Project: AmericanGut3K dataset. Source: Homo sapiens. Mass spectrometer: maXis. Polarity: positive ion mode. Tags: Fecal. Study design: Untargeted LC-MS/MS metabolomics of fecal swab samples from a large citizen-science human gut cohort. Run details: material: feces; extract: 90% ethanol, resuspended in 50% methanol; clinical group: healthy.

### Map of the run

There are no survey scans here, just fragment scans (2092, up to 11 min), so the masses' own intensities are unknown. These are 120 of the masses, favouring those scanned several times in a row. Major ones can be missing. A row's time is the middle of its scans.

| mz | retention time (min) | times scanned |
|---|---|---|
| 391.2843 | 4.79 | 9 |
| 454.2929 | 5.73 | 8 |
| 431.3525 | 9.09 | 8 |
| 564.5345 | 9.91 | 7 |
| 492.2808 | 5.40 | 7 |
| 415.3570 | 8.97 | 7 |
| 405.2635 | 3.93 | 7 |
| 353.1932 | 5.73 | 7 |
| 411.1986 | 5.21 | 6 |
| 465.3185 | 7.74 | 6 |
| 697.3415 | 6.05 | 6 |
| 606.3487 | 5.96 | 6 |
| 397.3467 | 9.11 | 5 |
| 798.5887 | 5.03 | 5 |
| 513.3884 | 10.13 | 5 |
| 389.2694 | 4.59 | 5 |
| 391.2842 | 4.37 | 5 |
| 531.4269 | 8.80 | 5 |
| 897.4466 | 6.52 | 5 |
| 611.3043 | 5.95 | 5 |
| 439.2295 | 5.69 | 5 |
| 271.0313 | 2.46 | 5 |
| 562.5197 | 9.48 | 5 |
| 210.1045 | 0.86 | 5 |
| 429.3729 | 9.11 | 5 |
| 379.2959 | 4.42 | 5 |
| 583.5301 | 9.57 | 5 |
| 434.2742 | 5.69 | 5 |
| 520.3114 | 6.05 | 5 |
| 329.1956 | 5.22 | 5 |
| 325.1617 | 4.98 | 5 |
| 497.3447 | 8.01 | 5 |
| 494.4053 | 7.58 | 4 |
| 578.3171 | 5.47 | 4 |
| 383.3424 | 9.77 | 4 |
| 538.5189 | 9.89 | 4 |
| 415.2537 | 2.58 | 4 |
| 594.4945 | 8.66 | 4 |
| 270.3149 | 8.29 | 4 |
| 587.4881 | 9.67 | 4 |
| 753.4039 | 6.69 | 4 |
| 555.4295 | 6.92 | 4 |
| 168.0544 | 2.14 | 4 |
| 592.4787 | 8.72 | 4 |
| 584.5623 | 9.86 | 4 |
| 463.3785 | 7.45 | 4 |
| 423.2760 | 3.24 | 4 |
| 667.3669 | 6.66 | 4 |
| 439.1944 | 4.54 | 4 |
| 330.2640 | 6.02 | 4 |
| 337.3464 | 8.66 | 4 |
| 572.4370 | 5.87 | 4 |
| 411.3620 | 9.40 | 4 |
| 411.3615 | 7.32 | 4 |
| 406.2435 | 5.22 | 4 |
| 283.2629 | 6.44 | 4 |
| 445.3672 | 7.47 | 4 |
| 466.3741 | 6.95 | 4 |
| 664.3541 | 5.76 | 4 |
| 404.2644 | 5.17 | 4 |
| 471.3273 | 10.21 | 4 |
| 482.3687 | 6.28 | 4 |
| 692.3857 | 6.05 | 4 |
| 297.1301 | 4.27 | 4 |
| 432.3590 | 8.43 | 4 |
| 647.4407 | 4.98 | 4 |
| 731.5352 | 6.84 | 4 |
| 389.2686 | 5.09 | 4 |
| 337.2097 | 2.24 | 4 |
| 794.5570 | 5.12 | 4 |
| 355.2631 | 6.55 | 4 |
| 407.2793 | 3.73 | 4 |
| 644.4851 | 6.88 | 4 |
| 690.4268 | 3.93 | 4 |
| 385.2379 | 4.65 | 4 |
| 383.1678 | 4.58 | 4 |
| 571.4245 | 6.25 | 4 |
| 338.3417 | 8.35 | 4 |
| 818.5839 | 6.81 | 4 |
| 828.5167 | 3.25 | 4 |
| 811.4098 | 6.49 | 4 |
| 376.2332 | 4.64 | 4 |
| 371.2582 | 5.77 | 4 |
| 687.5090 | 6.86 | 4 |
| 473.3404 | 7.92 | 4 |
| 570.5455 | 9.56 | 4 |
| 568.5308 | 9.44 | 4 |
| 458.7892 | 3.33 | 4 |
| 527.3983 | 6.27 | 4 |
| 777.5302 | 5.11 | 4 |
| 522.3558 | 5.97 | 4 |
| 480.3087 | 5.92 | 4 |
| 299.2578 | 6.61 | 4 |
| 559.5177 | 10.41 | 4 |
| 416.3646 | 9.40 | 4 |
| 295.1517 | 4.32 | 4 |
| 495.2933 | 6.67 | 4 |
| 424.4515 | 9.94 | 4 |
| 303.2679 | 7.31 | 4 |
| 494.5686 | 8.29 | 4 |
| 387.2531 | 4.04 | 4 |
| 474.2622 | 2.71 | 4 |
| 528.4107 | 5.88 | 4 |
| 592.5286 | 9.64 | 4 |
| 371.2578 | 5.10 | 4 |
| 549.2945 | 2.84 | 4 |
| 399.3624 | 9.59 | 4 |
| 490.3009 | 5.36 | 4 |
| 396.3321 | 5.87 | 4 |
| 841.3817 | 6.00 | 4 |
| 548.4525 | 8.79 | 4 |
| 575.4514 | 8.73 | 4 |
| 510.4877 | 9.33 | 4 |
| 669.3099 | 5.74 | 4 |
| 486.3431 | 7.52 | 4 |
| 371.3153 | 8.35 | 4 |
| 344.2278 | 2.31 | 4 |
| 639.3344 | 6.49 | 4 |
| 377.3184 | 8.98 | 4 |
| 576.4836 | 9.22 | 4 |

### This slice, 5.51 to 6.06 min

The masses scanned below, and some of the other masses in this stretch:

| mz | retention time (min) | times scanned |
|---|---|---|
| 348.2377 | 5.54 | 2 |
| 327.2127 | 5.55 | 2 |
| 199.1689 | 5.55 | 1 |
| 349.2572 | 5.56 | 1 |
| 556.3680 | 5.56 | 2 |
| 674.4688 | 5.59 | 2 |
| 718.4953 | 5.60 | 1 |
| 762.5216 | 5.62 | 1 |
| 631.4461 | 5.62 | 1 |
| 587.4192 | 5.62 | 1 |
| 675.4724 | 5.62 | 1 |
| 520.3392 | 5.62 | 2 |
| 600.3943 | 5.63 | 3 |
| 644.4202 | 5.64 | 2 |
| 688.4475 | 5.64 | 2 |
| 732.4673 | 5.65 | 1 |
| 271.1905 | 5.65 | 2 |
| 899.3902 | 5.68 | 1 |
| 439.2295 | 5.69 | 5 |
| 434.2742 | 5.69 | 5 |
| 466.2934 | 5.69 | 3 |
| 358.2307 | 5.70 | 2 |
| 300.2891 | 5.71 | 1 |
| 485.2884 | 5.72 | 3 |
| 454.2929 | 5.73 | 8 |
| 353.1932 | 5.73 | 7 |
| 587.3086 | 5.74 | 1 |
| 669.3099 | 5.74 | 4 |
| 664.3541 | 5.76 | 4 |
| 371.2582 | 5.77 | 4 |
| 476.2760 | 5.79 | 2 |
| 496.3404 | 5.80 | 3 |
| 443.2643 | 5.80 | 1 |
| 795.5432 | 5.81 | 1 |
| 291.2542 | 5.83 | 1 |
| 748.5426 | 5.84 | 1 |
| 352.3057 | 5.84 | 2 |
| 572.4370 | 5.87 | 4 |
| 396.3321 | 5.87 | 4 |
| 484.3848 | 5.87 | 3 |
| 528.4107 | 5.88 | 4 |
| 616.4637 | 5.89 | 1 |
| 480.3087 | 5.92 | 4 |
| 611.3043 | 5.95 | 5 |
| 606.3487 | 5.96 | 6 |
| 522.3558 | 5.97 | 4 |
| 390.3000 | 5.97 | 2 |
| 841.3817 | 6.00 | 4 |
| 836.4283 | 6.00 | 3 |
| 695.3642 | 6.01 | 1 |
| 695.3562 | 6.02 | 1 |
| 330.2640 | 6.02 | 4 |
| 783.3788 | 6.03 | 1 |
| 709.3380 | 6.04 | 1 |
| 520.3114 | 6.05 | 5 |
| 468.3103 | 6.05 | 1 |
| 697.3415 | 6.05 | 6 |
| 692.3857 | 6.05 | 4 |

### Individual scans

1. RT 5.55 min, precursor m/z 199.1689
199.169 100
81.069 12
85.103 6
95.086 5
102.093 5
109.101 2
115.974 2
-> Ion C12H23O2+, likely [M+H]+ of C12H22O2; structure open. Confidence 0.93.
Structure candidates for C12H22O2 [M+H]+, most likely first:
3-Oxododecanal, CCCCCCCCCC(=O)CC=O: 18%
Vinyl decanoate, C=COC(=O)CCCCCCCCC: 3%
other: 79%
Peaks:
81.069: C6H9+
95.086: C7H11+
109.101: C8H13+ (C4H10O2 lost)
199.169: C12H23O2+ (precursor)

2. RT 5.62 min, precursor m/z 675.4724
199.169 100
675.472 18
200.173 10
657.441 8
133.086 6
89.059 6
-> [M+NH4]+ of C32H64O13, probably CCCCCCCCCC(=O)OCCOCCOCCOCCOCCOCCOCCOCCOCCOCCOCCO. Confidence 0.70. Class: Fatty Acyls. What was isolated is the M+1 isotope of that ion.

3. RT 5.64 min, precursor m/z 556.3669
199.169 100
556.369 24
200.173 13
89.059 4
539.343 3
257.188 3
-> Best ion formula, uncertain: C26H54NO11+. A better scan would help confirm this. Confidence 0.73.
Peaks:
199.169: C12H23O2+
556.369: C26H54NO11+ (precursor)

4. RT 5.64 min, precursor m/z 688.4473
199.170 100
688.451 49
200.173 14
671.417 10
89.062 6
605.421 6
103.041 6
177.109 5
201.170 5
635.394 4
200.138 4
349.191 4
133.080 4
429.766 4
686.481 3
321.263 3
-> Best ion formula, uncertain: C32H66NO14+. Confidence 0.59. Class: Carboxylic acids and derivatives.
Peaks:
199.170: C12H23O2+
671.417: C32H63O14+ (NH3 lost)
688.451: C32H66NO14+ (precursor)

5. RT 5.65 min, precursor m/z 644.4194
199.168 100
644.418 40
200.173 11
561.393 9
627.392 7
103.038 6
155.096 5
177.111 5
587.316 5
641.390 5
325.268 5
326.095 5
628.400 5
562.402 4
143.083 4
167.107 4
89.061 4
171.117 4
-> Best ion formula, uncertain: C30H62NO13+. A better scan would help confirm this. Confidence 0.84.
Peaks:
103.038: C4H7O3+
167.107: C10H15O2+
199.168: C12H23O2+
627.392: C30H59O13+ (NH3 lost)
644.418: C30H62NO13+ (precursor)

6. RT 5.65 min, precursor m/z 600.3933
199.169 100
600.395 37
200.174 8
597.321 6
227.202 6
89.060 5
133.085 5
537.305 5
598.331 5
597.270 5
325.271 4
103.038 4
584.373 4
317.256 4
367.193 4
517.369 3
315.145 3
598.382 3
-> Best ion formula, uncertain: C28H58NO12+. A better scan would help confirm this. Confidence 0.78.
Peaks:
89.060: C4H9O2+
133.085: C6H13O3+
199.169: C12H23O2+
600.395: C28H58NO12+ (precursor)

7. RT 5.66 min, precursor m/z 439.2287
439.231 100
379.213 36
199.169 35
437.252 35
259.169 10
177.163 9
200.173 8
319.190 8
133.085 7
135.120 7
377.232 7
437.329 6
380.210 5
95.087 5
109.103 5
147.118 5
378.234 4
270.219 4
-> Composition C21H36NaO8+; not identified further. A better scan would help confirm this. Confidence 0.91.
Peaks:
133.085: C6H13O3+
177.163: C13H21+
199.169: C12H23O2+
319.190: C19H27O4+
379.213: C21H31O6+
439.231: C21H36NaO8+ (precursor)

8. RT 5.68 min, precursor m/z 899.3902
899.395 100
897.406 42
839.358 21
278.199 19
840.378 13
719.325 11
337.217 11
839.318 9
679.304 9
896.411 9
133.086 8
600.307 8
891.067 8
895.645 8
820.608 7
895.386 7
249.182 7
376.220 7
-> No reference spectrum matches. Formula: undetermined. Precursor loses C6H12O6 to 719.325.

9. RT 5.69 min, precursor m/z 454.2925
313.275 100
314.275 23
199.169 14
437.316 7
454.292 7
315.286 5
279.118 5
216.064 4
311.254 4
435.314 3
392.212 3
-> lysophosphatidylethanolamine; LPE 16:0; C21H44NO7P; [M+H]+.
Peaks:
199.169: C12H23O2+
313.275: C19H37O3+
454.292: C21H45NO7P+ (precursor)

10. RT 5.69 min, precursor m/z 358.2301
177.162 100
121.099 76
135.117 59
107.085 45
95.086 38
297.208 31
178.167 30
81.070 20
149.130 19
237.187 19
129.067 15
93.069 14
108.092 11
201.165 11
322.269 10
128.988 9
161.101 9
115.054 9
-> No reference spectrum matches. Formula: undetermined. Low-mass fragments fit 135.117 C10H15+, 115.054 C9H7+, 107.085 C8H11+, 95.086 C7H11+, 93.069 C7H9+, 81.070 C6H9+.

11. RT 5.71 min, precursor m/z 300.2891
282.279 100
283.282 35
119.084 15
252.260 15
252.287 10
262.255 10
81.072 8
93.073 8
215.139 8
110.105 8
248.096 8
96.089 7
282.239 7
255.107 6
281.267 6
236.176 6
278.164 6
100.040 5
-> Composition C18H38NO2+; not identified further. Confidence 1.00.
Peaks:
282.279: C18H36NO+ (H2O lost)

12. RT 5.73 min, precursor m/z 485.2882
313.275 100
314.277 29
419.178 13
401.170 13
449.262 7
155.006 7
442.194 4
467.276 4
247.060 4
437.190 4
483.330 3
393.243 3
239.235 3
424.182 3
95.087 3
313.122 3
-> Tentatively the lipid LPG 16:0 (C22H45O9P, [M+H]+). A better scan would help confirm this. Confidence 0.69.
Peaks:
313.275: C19H37O3+

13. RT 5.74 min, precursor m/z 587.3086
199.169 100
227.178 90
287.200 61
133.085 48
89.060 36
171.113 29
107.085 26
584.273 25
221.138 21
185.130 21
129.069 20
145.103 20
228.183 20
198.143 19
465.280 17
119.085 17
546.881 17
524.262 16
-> Best ion formula, uncertain: C29H47O12+. A better scan would help confirm this. Confidence 0.75.
Peaks:
89.060: C4H9O2+
107.085: C8H11+
119.085: C9H11+
129.069: C10H9+
133.085: C6H13O3+
199.169: C12H23O2+
221.138: C10H21O5+
227.178: C17H23+
287.200: C19H27O2+
524.262: C27H40O10+•

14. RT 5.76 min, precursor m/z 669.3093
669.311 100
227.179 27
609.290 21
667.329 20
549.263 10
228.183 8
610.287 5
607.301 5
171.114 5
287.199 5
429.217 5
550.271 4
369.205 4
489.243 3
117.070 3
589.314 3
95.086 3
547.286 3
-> Best ion formula, uncertain: C31H50NaO14+. Confidence 0.71.
Peaks:
95.086: C7H11+
117.070: C9H9+
227.179: C17H23+
369.205: C21H30NaO4+
489.243: C25H38NaO8+
547.286: C28H44NaO9+
669.311: C31H50NaO14+ (precursor)

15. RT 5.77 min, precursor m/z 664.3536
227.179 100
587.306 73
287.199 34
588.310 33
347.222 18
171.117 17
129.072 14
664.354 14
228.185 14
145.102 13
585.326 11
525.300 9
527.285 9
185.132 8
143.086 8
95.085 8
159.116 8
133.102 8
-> Best ion formula, uncertain: C31H54NO14+. Another ion of the same compound would help confirm this. Confidence 0.82.
Peaks:
95.085: C7H11+
143.086: C11H11+
145.102: C11H13+
159.116: C12H15+
171.117: C13H15+
185.132: C14H17+
227.179: C17H23+
347.222: C21H31O4+
527.285: C27H43O10+
585.326: C30H49O11+ (CH5NO3 lost)
587.306: C29H47O12+ (C2H7NO2 lost)
664.354: C31H54NO14+ (precursor)

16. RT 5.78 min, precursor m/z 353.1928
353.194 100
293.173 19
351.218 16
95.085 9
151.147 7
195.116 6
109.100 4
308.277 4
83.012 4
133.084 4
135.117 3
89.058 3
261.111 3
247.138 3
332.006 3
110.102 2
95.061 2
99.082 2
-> Best ion formula, uncertain: C17H30NaO6+. Confidence 0.61.
Peaks:
83.012: C4H3O2+
95.085: C7H11+
135.117: C10H15+
151.147: C11H19+
195.116: C15H15+
293.173: C15H26NaO4+ (C2H4O2 lost)
353.194: C17H30NaO6+ (precursor)

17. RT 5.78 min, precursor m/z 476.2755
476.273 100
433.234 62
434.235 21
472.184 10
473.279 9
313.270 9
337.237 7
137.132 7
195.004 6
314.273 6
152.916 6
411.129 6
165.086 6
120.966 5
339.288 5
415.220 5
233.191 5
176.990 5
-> Comes out with scan 9, and together they fit one molecule, C21H44NO7P, as [M+H]+ there and [M+Na]+ here. Probably LPE 16:0, C21H44NO7P, as [M+Na]+. Confidence 0.75.
Peaks:
137.132: C10H17+
233.191: C16H25O+
337.237: C20H33O4+
339.288: C19H40NaO3+
415.220: C19H37NaO6P+ (C2H7NO lost)
433.234: C19H39NaO7P+ (C2H5N lost)
476.273: C21H44NNaO7P+ (precursor)

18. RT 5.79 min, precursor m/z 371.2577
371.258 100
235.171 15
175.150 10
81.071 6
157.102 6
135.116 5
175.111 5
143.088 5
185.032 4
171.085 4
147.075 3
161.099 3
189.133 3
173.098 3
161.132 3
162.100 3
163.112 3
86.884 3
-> Composition C24H35O3+; not identified further.

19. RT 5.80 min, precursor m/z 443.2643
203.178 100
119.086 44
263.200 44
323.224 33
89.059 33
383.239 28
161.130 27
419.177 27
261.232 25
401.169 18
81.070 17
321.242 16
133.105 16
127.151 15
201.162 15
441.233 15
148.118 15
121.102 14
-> Best ion formula, uncertain: C23H39O8+.

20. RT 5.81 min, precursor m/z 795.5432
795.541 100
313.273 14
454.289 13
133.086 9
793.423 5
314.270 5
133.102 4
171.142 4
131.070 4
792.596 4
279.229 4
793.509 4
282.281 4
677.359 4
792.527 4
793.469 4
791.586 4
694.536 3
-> Best ion formula, uncertain: C39H80NaO14+. Another ion of the same compound would help confirm this.

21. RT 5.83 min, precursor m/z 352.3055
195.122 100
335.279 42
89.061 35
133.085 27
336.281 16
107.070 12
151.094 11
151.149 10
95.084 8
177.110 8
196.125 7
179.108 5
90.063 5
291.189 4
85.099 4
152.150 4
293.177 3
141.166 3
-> Best ion formula, uncertain: C18H42NO5+. A better scan would help confirm this. Confidence 0.73.
Structure candidates for C18H38O5 [M+NH4]+, most likely first:
2-[2-[2-(2-decoxyethoxy)ethoxy]ethoxy]ethanol, CCCCCCCCCCOCCOCCOCCOCCO: 27%
other: 73%
Peaks:
107.070: C4H11O3+
151.149: C11H19+
195.122: C8H19O5+
335.279: C18H39O5+ (NH3 lost)

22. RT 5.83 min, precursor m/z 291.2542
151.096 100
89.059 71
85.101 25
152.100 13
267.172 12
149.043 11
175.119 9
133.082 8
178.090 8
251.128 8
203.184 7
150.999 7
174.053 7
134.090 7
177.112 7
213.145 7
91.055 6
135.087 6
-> Ion C16H35O4+, likely [M+H]+ of C16H34O4; structure open. Confidence 0.90. Class: Organooxygen compounds. A better scan would help confirm this.
Structure candidates for C16H34O4 [M+H]+, most likely first:
2-[2-(2-decoxyethoxy)ethoxy]ethanol, CCCCCCCCCCOCCOCCOCCO: 31%
other: 69%
Peaks:
85.101: C6H13+
91.055: C7H7+
151.096: C6H15O4+

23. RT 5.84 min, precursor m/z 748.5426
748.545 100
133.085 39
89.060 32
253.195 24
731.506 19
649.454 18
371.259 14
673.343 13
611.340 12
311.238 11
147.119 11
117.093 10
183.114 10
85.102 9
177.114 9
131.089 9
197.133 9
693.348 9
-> Best ion formula, uncertain: C36H78NO14+. A better scan would help confirm this.

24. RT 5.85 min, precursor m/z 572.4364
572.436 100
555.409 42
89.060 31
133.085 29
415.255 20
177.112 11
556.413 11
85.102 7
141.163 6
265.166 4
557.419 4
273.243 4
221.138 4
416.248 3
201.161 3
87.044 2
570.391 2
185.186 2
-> [M+NH4]+ of C28H58O10; a weak lead is CCCCCCCCCCOCCOCCOCCOCCOCCOCCOCCOCCOCCO or something close to it. Confidence 0.51.
Structure candidates for C28H58O10 [M+NH4]+, most likely first:
CCCCCCCCCCOCCOCCOCCOCCOCCOCCOCCOCCOCCO: 38%
other: 62%
Peaks:
87.044: C4H7O2+
89.060: C4H9O2+
133.085: C6H13O3+
141.163: C10H21+
177.112: C8H17O4+
221.138: C10H21O5+
265.166: C15H23NO3+•
273.243: C16H33O3+
415.255: C18H39O10+
416.248: C17H38NO10+
555.409: C28H59O10+ (NH3 lost)
572.436: C28H62NO10+ (precursor)

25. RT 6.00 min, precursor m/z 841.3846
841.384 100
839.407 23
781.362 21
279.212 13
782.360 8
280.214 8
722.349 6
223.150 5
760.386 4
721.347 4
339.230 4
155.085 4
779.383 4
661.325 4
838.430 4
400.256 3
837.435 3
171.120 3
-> Best ion formula, uncertain: C41H54N8NaO10+. A better scan would help confirm this. Confidence 0.79.
Peaks:
155.085: C12H11+
779.383: C40H52N8NaO7+ (CH2O3 lost)
781.362: C39H50N8NaO8+ (C2H4O2 lost)
782.360: C40H51N6NaO9+•
841.384: C41H54N8NaO10+ (precursor)

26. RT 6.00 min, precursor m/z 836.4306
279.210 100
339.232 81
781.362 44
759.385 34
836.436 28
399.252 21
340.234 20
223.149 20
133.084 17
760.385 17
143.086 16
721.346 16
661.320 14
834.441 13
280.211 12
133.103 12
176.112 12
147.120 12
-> Best ion formula, uncertain: C39H66NO18+. Another ion of the same compound would help confirm this. Confidence 0.52.
Peaks:
223.149: C17H19+
279.210: C21H27+
339.232: C23H31O2+
399.252: C25H35O4+
759.385: C33H61NO18+•
760.385: C37H60O16+•
836.436: C39H66NO18+ (precursor)

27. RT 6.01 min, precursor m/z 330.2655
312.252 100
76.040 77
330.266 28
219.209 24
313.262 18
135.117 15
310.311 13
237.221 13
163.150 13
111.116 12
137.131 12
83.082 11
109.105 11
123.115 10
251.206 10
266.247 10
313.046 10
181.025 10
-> [M+H]+ of C18H35NO4; a weak lead is 3-hydroxyhexadecanoyl glycine, CCCCCCCCCCCCCC(O)CC(=O)NCC(=O)O or something close to it. A better scan would help confirm this. Confidence 0.52.
Structure candidates for C18H35NO4 [M+H]+, most likely first:
3-hydroxyhexadecanoyl glycine, CCCCCCCCCCCCCC(O)CC(=O)NCC(=O)O: 18%
other: 82%
Peaks:
76.040: C2H6NO2+
135.117: C10H15+
237.221: C16H29O+ (C2H7NO3 lost)
266.247: C17H32NO+ (CH2O2 + H2O lost)
312.252: C18H34NO3+ (H2O lost)
330.266: C18H36NO4+ (precursor)

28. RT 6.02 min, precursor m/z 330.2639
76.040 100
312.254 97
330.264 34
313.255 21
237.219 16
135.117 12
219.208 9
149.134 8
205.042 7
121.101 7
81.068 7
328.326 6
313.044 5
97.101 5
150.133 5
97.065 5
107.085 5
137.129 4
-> Likely 3-hydroxyhexadecanoyl glycine, CCCCCCCCCCCCCC(O)CC(=O)NCC(=O)O or a close isomer (C18H35NO4, [M+H]+). Confidence 0.79. Class: Carboxylic acids and derivatives.
Peaks:
76.040: C2H6NO2+
97.065: C6H9O+
97.101: C7H13+
107.085: C8H11+
121.101: C9H13+
135.117: C10H15+
312.254: C18H34NO3+ (H2O lost)
330.264: C18H36NO4+ (precursor)

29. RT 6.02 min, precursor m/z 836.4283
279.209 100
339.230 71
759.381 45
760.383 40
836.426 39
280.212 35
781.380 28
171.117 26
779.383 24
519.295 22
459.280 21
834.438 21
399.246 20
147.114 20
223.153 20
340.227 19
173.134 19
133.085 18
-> Best ion formula, uncertain: C39H66NO18+. Another ion of the same compound would help confirm this. Confidence 0.63.
Peaks:
133.085: C6H13O3+
171.117: C13H15+
279.209: C21H27+
339.230: C23H31O2+
340.227: C22H30NO2+
459.280: C20H43O11+
519.295: C29H43O8+
759.381: C37H59O16+ (C2H7NO2 lost)
836.426: C39H66NO18+ (precursor)

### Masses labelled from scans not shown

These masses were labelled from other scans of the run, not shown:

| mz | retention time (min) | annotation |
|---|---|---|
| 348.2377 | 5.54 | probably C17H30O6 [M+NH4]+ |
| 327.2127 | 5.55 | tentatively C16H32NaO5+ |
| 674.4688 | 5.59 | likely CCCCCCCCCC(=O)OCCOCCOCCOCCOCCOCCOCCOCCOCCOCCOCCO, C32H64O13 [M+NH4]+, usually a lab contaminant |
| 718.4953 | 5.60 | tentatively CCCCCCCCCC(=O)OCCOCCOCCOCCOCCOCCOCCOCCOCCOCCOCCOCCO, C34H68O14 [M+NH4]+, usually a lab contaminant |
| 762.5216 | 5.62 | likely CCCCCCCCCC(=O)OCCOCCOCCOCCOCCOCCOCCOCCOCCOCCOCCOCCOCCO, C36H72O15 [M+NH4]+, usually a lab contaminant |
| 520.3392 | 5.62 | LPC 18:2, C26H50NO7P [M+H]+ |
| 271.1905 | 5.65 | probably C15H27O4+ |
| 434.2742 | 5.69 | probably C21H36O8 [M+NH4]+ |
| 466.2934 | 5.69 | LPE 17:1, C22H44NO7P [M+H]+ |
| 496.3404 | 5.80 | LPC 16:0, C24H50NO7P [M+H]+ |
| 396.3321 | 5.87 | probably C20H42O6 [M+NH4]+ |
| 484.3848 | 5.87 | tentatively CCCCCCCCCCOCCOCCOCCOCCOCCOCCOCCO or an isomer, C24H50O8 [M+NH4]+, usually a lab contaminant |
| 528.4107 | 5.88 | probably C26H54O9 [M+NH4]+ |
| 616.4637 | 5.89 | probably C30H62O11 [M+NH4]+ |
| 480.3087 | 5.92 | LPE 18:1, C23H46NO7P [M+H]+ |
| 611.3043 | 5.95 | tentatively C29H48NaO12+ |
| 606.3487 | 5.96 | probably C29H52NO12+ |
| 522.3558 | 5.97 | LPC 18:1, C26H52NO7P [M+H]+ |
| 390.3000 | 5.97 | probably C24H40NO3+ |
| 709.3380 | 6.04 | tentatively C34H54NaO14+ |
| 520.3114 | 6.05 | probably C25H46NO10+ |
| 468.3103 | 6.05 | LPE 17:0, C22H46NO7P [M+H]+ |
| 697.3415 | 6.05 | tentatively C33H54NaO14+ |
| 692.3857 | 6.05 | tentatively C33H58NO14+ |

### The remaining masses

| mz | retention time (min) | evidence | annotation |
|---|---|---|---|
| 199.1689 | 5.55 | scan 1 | probably C12H22O2 [M+H]+ |
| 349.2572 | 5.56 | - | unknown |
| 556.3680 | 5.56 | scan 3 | tentatively C26H54NO11+ |
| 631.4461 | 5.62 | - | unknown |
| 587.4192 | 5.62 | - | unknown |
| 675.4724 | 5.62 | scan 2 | perhaps an isotope peak of C32H68NO13+ |
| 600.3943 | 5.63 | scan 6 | tentatively C28H58NO12+ |
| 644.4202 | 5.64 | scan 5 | tentatively C30H62NO13+ |
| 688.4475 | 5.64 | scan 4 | tentatively C32H66NO14+ |
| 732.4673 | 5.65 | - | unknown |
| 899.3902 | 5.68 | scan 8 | unknown |
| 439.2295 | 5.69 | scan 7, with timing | probably [M+Na]+ of the molecule that gives 434.2742 (C21H36O8) |
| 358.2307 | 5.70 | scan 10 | unknown |
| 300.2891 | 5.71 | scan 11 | C18H38NO2+ |
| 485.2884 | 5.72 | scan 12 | tentatively LPG 16:0, C22H45O9P [M+H]+ |
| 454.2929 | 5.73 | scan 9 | LPE 16:0, C21H44NO7P [M+H]+ |
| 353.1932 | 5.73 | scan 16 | tentatively C17H30NaO6+ |
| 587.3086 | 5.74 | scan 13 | tentatively C29H47O12+ |
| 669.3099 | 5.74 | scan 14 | tentatively C31H50NaO14+ |
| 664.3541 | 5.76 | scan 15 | tentatively C31H54NO14+ |
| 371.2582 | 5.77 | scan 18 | probably C24H35O3+ |
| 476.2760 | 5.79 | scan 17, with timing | probably [M+Na]+ of the molecule that gives 454.2929 (LPE 16:0) |
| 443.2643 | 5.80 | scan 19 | tentatively C23H39O8+ |
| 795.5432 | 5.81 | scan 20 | tentatively C39H80NaO14+ |
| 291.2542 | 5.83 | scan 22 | probably C16H34O4 [M+H]+ |
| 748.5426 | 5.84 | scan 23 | tentatively C36H78NO14+ |
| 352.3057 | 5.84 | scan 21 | tentatively C18H42NO5+ |
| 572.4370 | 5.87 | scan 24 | tentatively CCCCCCCCCCOCCOCCOCCOCCOCCOCCOCCOCCOCCO or an isomer, C28H58O10 [M+NH4]+, usually a lab contaminant |
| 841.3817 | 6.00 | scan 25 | tentatively C41H54N8NaO10+ |
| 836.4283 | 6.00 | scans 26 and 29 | tentatively C39H66NO18+ |
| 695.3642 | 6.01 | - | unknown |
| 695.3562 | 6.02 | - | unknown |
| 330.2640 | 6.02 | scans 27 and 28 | likely 3-hydroxyhexadecanoyl glycine or an isomer, C18H35NO4 [M+H]+ |
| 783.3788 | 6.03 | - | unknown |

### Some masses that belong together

- At 5.69 min, 2 masses probably come from one molecule, C21H36O8: 434.2742 [M+NH4]+ and 439.2295 [M+Na]+.
- At 5.73 min, 2 masses probably come from one molecule, LPE 16:0 (C21H44NO7P): 454.2929 [M+H]+ and 476.2760 [M+Na]+.